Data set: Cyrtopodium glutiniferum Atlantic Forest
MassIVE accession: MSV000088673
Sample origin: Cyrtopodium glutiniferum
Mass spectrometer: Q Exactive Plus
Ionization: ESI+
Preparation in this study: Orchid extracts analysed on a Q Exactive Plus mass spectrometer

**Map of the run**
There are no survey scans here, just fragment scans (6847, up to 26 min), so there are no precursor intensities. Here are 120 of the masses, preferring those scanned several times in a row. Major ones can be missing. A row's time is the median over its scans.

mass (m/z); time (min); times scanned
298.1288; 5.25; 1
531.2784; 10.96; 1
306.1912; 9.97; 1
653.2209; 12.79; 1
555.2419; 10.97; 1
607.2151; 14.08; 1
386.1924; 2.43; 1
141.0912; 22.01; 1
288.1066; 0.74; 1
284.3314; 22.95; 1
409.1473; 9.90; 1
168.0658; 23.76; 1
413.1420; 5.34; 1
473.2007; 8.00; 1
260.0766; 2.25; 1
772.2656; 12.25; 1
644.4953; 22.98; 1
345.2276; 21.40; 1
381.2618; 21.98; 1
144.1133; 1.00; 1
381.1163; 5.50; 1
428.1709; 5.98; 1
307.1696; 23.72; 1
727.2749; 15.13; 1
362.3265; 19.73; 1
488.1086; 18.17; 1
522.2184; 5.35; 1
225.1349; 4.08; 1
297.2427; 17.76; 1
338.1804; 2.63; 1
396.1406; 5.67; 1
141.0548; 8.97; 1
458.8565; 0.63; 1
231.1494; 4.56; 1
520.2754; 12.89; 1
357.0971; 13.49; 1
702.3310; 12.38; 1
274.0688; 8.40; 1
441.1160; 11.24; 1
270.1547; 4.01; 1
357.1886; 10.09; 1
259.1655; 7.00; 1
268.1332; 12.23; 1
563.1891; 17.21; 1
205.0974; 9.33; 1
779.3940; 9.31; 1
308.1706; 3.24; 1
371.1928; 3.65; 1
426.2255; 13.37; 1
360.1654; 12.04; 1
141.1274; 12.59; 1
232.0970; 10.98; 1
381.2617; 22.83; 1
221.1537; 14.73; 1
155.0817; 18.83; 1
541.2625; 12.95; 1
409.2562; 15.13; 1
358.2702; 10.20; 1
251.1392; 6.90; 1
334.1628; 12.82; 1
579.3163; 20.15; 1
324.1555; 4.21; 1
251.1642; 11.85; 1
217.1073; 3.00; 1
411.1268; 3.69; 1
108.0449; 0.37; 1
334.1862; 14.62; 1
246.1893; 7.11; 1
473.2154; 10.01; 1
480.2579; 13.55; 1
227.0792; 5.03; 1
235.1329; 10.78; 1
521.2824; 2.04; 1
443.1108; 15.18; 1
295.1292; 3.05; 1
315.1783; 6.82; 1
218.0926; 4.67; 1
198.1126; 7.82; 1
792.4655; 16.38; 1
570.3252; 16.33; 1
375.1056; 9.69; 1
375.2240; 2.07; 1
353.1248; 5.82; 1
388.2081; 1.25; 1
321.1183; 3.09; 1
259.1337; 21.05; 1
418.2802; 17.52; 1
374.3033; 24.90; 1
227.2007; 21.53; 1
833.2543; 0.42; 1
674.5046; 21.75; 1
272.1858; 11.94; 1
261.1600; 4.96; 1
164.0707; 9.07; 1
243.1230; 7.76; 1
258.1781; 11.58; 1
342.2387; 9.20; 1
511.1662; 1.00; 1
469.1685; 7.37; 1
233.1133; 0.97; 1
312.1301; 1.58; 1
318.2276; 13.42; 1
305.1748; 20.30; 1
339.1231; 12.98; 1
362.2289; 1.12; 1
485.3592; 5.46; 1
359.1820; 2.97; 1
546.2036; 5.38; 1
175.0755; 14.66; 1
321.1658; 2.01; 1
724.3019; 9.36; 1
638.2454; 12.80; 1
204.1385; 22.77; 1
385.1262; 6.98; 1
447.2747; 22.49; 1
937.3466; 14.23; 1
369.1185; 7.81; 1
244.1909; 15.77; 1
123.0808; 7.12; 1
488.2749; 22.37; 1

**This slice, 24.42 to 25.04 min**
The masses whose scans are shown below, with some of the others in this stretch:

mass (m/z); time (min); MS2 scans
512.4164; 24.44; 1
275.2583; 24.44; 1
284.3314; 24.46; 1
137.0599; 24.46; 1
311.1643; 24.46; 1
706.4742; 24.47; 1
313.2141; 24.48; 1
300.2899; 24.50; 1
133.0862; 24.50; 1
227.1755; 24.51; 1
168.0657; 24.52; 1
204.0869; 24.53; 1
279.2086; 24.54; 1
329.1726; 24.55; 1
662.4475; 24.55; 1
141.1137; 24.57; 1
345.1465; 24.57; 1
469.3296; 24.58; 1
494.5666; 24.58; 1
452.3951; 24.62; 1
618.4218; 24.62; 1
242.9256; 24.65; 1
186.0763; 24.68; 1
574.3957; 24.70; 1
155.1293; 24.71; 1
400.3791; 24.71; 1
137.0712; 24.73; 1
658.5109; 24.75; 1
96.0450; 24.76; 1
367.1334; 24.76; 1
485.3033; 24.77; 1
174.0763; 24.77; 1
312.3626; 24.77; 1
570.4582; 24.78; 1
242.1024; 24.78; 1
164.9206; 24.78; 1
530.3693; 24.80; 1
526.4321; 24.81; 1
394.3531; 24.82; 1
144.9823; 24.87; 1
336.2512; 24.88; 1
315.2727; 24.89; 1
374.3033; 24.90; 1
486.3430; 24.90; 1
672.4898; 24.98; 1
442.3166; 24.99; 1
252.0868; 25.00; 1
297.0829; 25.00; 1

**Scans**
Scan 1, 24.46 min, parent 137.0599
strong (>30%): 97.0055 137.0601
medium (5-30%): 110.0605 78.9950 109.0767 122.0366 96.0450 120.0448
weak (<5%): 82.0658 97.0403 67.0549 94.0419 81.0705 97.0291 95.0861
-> Composition C8H9O2+; not identified further. Some main peaks are unassigned, so the spectrum may be mixed.

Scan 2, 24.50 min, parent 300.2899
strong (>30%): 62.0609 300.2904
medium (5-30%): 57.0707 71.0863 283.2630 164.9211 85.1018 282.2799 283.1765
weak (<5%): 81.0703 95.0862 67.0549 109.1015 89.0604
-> Likely Palmitoylethanolamide, CCCCCCCCCCCCCCCC(=O)NCCO or a close isomer (C18H37NO2, [M+H]+). (p = 0.87).
Peak assignments: 57.0707 C4H9+; 62.0609 C2H8NO+; 67.0549 C5H7+; 71.0863 C5H11+; 81.0703 C6H9+; 85.1018 C6H13+; 95.0862 C7H11+; 282.2799 C18H36NO+ loss of H2O; 300.2904 precursor

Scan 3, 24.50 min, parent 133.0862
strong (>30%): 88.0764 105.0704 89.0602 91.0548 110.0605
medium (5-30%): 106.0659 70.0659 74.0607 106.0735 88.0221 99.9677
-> By mass alone: 89.0602 C4H9O2+, 88.0764 C4H10NO+, 74.0607 C3H8NO+, 70.0659 C4H8N+. Possible markers: 89.0602 (polyethylene glycol unit), 70.0659 (proline immonium).

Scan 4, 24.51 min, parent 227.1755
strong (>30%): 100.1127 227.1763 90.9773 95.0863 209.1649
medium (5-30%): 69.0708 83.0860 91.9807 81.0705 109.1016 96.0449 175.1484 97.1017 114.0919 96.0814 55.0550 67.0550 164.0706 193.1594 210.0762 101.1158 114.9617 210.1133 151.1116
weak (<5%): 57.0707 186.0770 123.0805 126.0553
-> Tentative composition C12H23N2O2+. (p = 0.86).
Peak assignments: 55.0550 C4H7+; 57.0707 C4H9+; 67.0550 C5H7+; 69.0708 C5H9+; 81.0705 C6H9+; 83.0860 C6H11+; 95.0863 C7H11+; 96.0449 C5H6NO+; 96.0814 C6H10N+; 97.1017 C7H13+; 100.1127 C6H14N+; 109.1016 C8H13+; 114.0919 C6H12NO+; 123.0805 C8H11O+; 126.0553 C6H8NO2+; 151.1116 C10H15O+ loss of C2H8N2O; 209.1649 C12H21N2O+ loss of H2O; 227.1763 precursor
Possible structures for C12H22N2O2 [M+H]+ (probability): 1,8-diazacyclotetradecane-2,7-dione, O=C1CCCCC(=O)NCCCCCCN1 (16%); 3-(2-methylbutyl)-6-propan-2-ylpiperazine-2,5-dione, CCC(C)CC1NC(=O)C(C(C)C)NC1=O (4%); 3-pentyl-6-propan-2-ylpiperazine-2,5-dione, CCCCCC1NC(=O)C(C(C)C)NC1=O (4%); something else (76%)

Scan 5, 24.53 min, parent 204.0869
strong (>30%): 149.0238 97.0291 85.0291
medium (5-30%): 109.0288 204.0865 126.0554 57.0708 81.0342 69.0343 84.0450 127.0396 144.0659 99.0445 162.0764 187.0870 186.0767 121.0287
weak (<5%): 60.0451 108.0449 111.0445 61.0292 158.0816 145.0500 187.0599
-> Composition C8H14NO5+; not identified further. (p = 0.99).
Peak assignments: 57.0708 C4H9+; 60.0451 C2H6NO+; 69.0343 C4H5O+; 81.0342 C5H5O+; 84.0450 C4H6NO+; 85.0291 C4H5O2+; 97.0291 C5H5O2+; 99.0445 C5H7O2+; 108.0449 C6H6NO+; 109.0288 C6H5O2+; 121.0287 C7H5O2+; 126.0554 C6H8NO2+ loss of C2H6O3; 127.0396 C6H7O3+ loss of C2H7NO2; 144.0659 C6H10NO3+ loss of C2H4O2; 162.0764 C6H12NO4+ loss of C2H2O; 186.0767 C8H12NO4+ loss of H2O; 204.0865 precursor

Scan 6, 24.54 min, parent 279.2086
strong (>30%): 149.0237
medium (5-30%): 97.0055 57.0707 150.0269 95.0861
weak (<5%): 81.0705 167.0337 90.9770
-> Tentative composition C14H32O3P+.

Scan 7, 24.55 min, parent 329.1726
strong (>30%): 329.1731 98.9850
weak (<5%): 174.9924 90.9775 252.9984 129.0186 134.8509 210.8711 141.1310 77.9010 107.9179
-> [M+Na]+ of C18H26O4; a weak lead is 2-O-(3-methylbutyl) 1-O-pentyl benzene-1,2-dicarboxylate, CCCCCOC(=O)c1ccccc1C(=O)OCCC(C)C or something close to it. (p = 0.50). Likely class: Benzene and substituted derivatives. This ion alone may not settle the call.
Peak assignments: 129.0186 C5H5O4+; 329.1731 precursor

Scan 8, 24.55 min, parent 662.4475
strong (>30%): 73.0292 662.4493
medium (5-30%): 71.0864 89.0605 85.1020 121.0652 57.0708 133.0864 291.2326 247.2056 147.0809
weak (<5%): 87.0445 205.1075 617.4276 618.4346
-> Ion C34H64NO11+, likely [M+NH4]+ of C34H60O11; structure open. (p = 0.89).
Peak assignments: 57.0708 C4H9+; 71.0864 C5H11+; 73.0292 C3H5O2+; 85.1020 C6H13+; 87.0445 C4H7O2+; 89.0605 C4H9O2+; 121.0652 C8H9O+; 133.0864 C6H13O3+; 147.0809 C10H11O+; 205.1075 C9H17O5+; 291.2326 C19H31O2+; 617.4276 C33H61O10+ loss of CH3NO; 662.4493 precursor
Possible structures for C34H60O11 [M+NH4]+ (probability): CCCCCCCCCc1ccc(OCCOCCOCCOCCOCCOCCOCCOCCOCCOC=O)cc1 (in silico) (14%); CCCCCCCCCc1ccc(OCCOCCOCCOCCOCCOCCOCCOCCOCCC(=O)O)cc1 (13%); CCCCCCCCCc1ccc(OCCOCCOCCOCCOCCOCCOCCOCCOCC(=O)OC)cc1 (5%); something else (68%)

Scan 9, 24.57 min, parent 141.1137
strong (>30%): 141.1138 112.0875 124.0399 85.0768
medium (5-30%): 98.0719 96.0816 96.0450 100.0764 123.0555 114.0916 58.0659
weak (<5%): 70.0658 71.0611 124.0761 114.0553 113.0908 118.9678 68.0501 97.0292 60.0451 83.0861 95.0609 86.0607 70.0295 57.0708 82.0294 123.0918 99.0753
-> Ion C6H13N4+, likely [M+H]+ of C6H12N4; structure open. (p = 0.79).
Peak assignments: 58.0659 C3H8N+ loss of C3H5N3; 68.0501 C4H6N+ loss of C2H7N3; 70.0658 C4H8N+ loss of C2H5N3; 71.0611 C3H7N2+ loss of C3H6N2; 85.0768 C4H9N2+ loss of C2H4N2; 95.0609 C5H7N2+ loss of CH6N2; 98.0719 C4H8N3+ loss of C2H5N; 112.0875 C5H10N3+ loss of CH3N; 141.1138 precursor
Possible structures for C6H12N4 [M+H]+ (probability): Methenamine, C1N2CN3CN1CN(C2)C3 (25%); 1,3,5,7-tetrazatricyclo[5.1.1.13,5]decane, C1N2CN1CN1CN(C1)C2 (8%); something else (67%)

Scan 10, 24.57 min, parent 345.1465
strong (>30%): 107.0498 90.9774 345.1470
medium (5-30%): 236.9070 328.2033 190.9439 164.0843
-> Elutes with scan 7, and together they fit one molecule, C18H26O4, as [M+Na]+ there and [M+K]+ here. So this ion is probably C18H26KO4+.
Peak assignments: 107.0498 C7H7O+; 345.1470 precursor

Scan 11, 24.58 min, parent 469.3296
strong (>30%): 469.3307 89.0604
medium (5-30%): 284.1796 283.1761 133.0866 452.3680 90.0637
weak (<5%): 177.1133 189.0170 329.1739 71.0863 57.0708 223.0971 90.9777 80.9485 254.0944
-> Tentative composition C28H46NaO4+. This spectrum alone may not be enough to confirm it.

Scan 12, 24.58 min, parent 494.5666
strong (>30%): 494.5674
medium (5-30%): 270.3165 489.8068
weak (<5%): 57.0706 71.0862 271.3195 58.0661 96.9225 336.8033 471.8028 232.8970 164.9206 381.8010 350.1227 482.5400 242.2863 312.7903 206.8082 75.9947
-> [M]+ of C34H72N; a weak lead is Dihexadecyldimethylammonium, CCCCCCCCCCCCCCCC[N+](C)(C)CCCCCCCCCCCCCCCC or something close to it.

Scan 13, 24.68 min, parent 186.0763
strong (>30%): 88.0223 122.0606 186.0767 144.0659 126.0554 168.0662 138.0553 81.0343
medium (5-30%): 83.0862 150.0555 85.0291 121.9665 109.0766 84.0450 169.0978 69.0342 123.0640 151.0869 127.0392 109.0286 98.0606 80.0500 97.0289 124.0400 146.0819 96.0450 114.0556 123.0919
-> Composition C8H12NO4+; not identified further. (p = 1.00).
Peak assignments: 69.0342 C4H5O+; 80.0500 C5H6N+; 81.0343 C5H5O+; 83.0862 C6H11+; 84.0450 C4H6NO+; 85.0291 C4H5O2+; 96.0450 C5H6NO+ loss of C3H6O3; 97.0289 C5H5O2+ loss of C3H7NO2; 98.0606 C5H8NO+ loss of C3H4O3; 109.0286 C6H5O2+ loss of C2H7NO2; 114.0556 C5H8NO2+ loss of C3H4O2; 122.0606 C7H8NO+ loss of CH2O2 + H2O; 124.0400 C6H6NO2+ loss of C2H6O2; 126.0554 C6H8NO2+ loss of C2H4O2; 127.0392 C6H7O3+ loss of C2H5NO; 138.0553 C7H8NO2+ loss of CH4O2; 144.0659 C6H10NO3+ loss of C2H2O; 150.0555 C8H8NO2+ loss of 2 H2O; 168.0662 C8H10NO3+ loss of H2O; 186.0767 precursor
Possible structures (probability): N-Acetyl-D-Mannosamine, CC(=O)NC(C=O)C(O)C(O)C(O)CO as [M+H-2H2O]+ (21%); 2-Acetamidoglucal, CC(=O)NC1=COC(CO)C(O)C1O as [M+H-H2O]+ (6%); CC(=O)NC1C2OCC(O2)C(O)C1O as [M+H-H2O]+ (4%); something else (69%)

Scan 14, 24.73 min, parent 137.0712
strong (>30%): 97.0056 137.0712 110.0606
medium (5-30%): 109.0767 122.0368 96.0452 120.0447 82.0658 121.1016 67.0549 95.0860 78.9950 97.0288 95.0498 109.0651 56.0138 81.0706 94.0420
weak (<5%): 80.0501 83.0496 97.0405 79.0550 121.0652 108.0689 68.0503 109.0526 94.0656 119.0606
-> Composition C7H9N2O+; not identified further.

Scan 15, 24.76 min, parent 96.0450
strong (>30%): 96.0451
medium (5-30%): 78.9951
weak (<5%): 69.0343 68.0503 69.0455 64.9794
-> Neutral losses: HCN to 69.0343, CO to 68.0503.

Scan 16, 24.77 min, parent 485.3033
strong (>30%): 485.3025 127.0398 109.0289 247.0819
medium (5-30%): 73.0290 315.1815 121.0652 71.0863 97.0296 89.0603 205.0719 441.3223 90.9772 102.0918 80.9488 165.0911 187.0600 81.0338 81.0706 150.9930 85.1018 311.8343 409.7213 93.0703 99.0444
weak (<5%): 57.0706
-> By mass alone: 127.0398 C6H7O3+, 121.0652 C8H9O+, 109.0289 C6H5O2+, 102.0918 C5H12NO+, 99.0444 C5H7O2+, 93.0703 C7H9+, 89.0603 C4H9O2+, 85.1018 C6H13+, 81.0706 C6H9+, 81.0338 C5H5O+, 73.0290 C3H5O2+, 71.0863 C5H11+. Possible markers: 89.0603 (polyethylene glycol unit).

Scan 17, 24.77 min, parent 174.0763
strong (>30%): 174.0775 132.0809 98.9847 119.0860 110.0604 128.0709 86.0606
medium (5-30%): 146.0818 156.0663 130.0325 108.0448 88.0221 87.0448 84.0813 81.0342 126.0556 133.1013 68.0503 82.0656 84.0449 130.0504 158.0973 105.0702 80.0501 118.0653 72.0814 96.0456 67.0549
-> Tentative composition C7H12NO4+. (p = 0.82).
Peak assignments: 67.0549 C5H7+; 68.0503 C4H6N+; 72.0814 C4H10N+; 80.0501 C5H6N+ loss of C2H6O4; 81.0342 C5H5O+ loss of C2H7NO3; 82.0656 C5H8N+ loss of C2H4O4; 84.0449 C4H6NO+ loss of C3H6O3; 84.0813 C5H10N+ loss of C2H2O4; 86.0606 C4H8NO+ loss of C3H4O3; 87.0448 C4H7O2+ loss of C3H5NO2; 96.0456 C5H6NO+ loss of C2H6O3; 108.0448 C6H6NO+; 110.0604 C6H8NO+ loss of CH2O2 + H2O; 126.0556 C6H8NO2+ loss of CH4O2; 128.0709 C6H10NO2+ loss of CH2O2; 130.0504 C5H8NO3+ loss of C2H4O; 146.0818 C6H12NO3+ loss of CO; 156.0663 C7H10NO3+ loss of H2O; 174.0775 precursor

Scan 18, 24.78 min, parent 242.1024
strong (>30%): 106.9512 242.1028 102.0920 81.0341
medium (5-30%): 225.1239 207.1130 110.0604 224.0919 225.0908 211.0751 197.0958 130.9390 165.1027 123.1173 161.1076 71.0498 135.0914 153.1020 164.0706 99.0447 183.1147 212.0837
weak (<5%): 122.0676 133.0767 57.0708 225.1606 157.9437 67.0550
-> Neutral losses: H2O to 224.0919, C5H8O4 to 110.0604. By mass alone: 165.1027 C9H13N2O+, 110.0604 C6H8NO+, 102.0920 C5H12NO+, 99.0447 C5H7O2+, 81.0341 C5H5O+, 71.0498 C4H7O+.

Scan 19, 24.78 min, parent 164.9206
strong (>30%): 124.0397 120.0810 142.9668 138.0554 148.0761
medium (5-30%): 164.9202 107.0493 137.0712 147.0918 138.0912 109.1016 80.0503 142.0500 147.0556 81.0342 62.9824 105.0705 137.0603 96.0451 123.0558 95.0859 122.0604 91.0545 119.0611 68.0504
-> Unknown.

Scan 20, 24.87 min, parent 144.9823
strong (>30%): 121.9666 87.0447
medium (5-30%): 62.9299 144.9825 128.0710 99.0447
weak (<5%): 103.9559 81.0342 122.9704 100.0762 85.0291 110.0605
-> Likely inorganic or metal-containing ion. (p = 0.80)

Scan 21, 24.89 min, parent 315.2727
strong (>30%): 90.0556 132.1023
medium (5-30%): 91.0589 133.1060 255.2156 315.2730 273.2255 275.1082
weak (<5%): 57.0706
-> Ion C18H36NO3+, likely [M+H]+ of C18H35NO3; structure open. What was isolated is the M+1 isotope of that ion. (p = 0.80)

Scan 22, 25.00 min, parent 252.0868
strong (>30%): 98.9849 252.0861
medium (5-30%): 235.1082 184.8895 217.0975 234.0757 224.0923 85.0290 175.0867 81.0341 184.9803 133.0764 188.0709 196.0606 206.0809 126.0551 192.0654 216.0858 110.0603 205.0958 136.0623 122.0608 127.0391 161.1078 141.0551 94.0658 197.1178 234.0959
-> Neutral losses: CO to 224.0923. By mass alone: 141.0551 C7H9O3+, 136.0623 C5H6N5+, 133.0764 C8H9N2+, 127.0391 C6H7O3+, 126.0551 C6H8NO2+, 122.0608 C7H8NO+, 110.0603 C6H8NO+, 94.0658 C6H8N+, 85.0290 C4H5O2+, 81.0341 C5H5O+.

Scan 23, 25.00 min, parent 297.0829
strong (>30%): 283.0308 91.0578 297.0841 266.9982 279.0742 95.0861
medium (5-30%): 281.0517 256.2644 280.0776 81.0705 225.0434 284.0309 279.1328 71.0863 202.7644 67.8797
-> Reads as iron adduct ion (FeC10H25O4S+). (p = 0.68)

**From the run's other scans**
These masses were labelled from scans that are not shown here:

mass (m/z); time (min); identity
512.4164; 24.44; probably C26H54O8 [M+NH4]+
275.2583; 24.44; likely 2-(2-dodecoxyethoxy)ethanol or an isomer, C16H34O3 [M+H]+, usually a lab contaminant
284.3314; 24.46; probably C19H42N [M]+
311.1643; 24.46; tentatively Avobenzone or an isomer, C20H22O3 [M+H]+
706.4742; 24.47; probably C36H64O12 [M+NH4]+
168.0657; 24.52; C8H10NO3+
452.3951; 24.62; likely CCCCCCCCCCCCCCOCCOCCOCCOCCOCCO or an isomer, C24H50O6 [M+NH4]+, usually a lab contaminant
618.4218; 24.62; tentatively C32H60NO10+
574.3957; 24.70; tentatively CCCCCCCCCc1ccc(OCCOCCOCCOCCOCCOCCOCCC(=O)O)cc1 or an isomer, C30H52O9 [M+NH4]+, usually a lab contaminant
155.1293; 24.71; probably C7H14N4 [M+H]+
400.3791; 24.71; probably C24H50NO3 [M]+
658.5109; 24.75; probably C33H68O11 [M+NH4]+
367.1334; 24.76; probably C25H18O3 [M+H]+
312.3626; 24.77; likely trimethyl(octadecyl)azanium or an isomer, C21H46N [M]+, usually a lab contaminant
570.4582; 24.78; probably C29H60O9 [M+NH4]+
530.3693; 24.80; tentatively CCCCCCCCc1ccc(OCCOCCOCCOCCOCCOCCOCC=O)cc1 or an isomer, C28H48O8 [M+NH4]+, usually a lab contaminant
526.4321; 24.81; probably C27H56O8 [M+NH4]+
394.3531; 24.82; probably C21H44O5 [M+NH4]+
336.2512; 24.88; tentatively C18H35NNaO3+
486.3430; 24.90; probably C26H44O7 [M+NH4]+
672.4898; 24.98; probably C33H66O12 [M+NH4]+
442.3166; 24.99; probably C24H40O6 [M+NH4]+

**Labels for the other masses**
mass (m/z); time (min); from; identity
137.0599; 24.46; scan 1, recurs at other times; probably C8H9O2+ (the spectrum may be mixed) (perhaps background, or a peak's tail)
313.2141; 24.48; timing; probably [M+K]+ of the molecule that gives 275.2583 (likely 2-(2-dodecoxyethoxy)ethanol or an isomer), usually a lab contaminant
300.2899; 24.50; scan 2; likely Palmitoylethanolamide or an isomer, C18H37NO2 [M+H]+
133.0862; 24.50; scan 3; unknown
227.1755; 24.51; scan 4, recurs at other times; tentatively C12H23N2O2+ (perhaps background, or a peak's tail)
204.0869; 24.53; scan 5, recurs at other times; C8H14NO5+ (perhaps background, or a peak's tail)
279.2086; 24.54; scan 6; tentatively C14H32O3P+
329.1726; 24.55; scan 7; tentatively 2-O-(3-methylbutyl) 1-O-pentyl benzene-1,2-dicarboxylate or an isomer, C18H26O4 [M+Na]+, usually a lab contaminant
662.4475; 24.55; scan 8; probably C34H60O11 [M+NH4]+
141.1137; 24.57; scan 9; probably C6H12N4 [M+H]+
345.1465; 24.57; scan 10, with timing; probably [M+K]+ of the molecule that gives 329.1726 (C18H26O4), usually a lab contaminant
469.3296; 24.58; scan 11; tentatively C28H46NaO4+
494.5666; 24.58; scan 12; tentatively Dihexadecyldimethylammonium or an isomer, C34H72N [M]+, usually a lab contaminant
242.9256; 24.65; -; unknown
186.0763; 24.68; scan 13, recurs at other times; C8H12NO4+ (perhaps background, or a peak's tail)
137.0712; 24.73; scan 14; probably C7H9N2O+
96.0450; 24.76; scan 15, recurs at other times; unknown (perhaps background, or a peak's tail)
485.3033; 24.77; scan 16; unknown
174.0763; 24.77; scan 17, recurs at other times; tentatively C7H12NO4+ (perhaps background, or a peak's tail)
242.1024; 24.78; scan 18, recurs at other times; unknown (perhaps background, or a peak's tail)
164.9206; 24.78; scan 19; unknown
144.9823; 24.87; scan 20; probably an inorganic or metal-containing ion
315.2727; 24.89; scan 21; perhaps an isotope peak of C18H36NO3+
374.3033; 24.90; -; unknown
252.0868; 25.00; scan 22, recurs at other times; unknown (perhaps background, or a peak's tail)
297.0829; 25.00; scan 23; probably an iron adduct ion

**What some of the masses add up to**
- At 24.44 min, 2 masses probably come from one molecule, likely 2-(2-dodecoxyethoxy)ethanol or an isomer (C16H34O3), usually a lab contaminant: 275.2583 [M+H]+ and 313.2141 [M+K]+.
- At 24.55 min, 2 masses probably come from one molecule, tentatively 2-O-(3-methylbutyl) 1-O-pentyl benzene-1,2-dicarboxylate or an isomer (C18H26O4), usually a lab contaminant: 329.1726 [M+Na]+ and 345.1465 [M+K]+.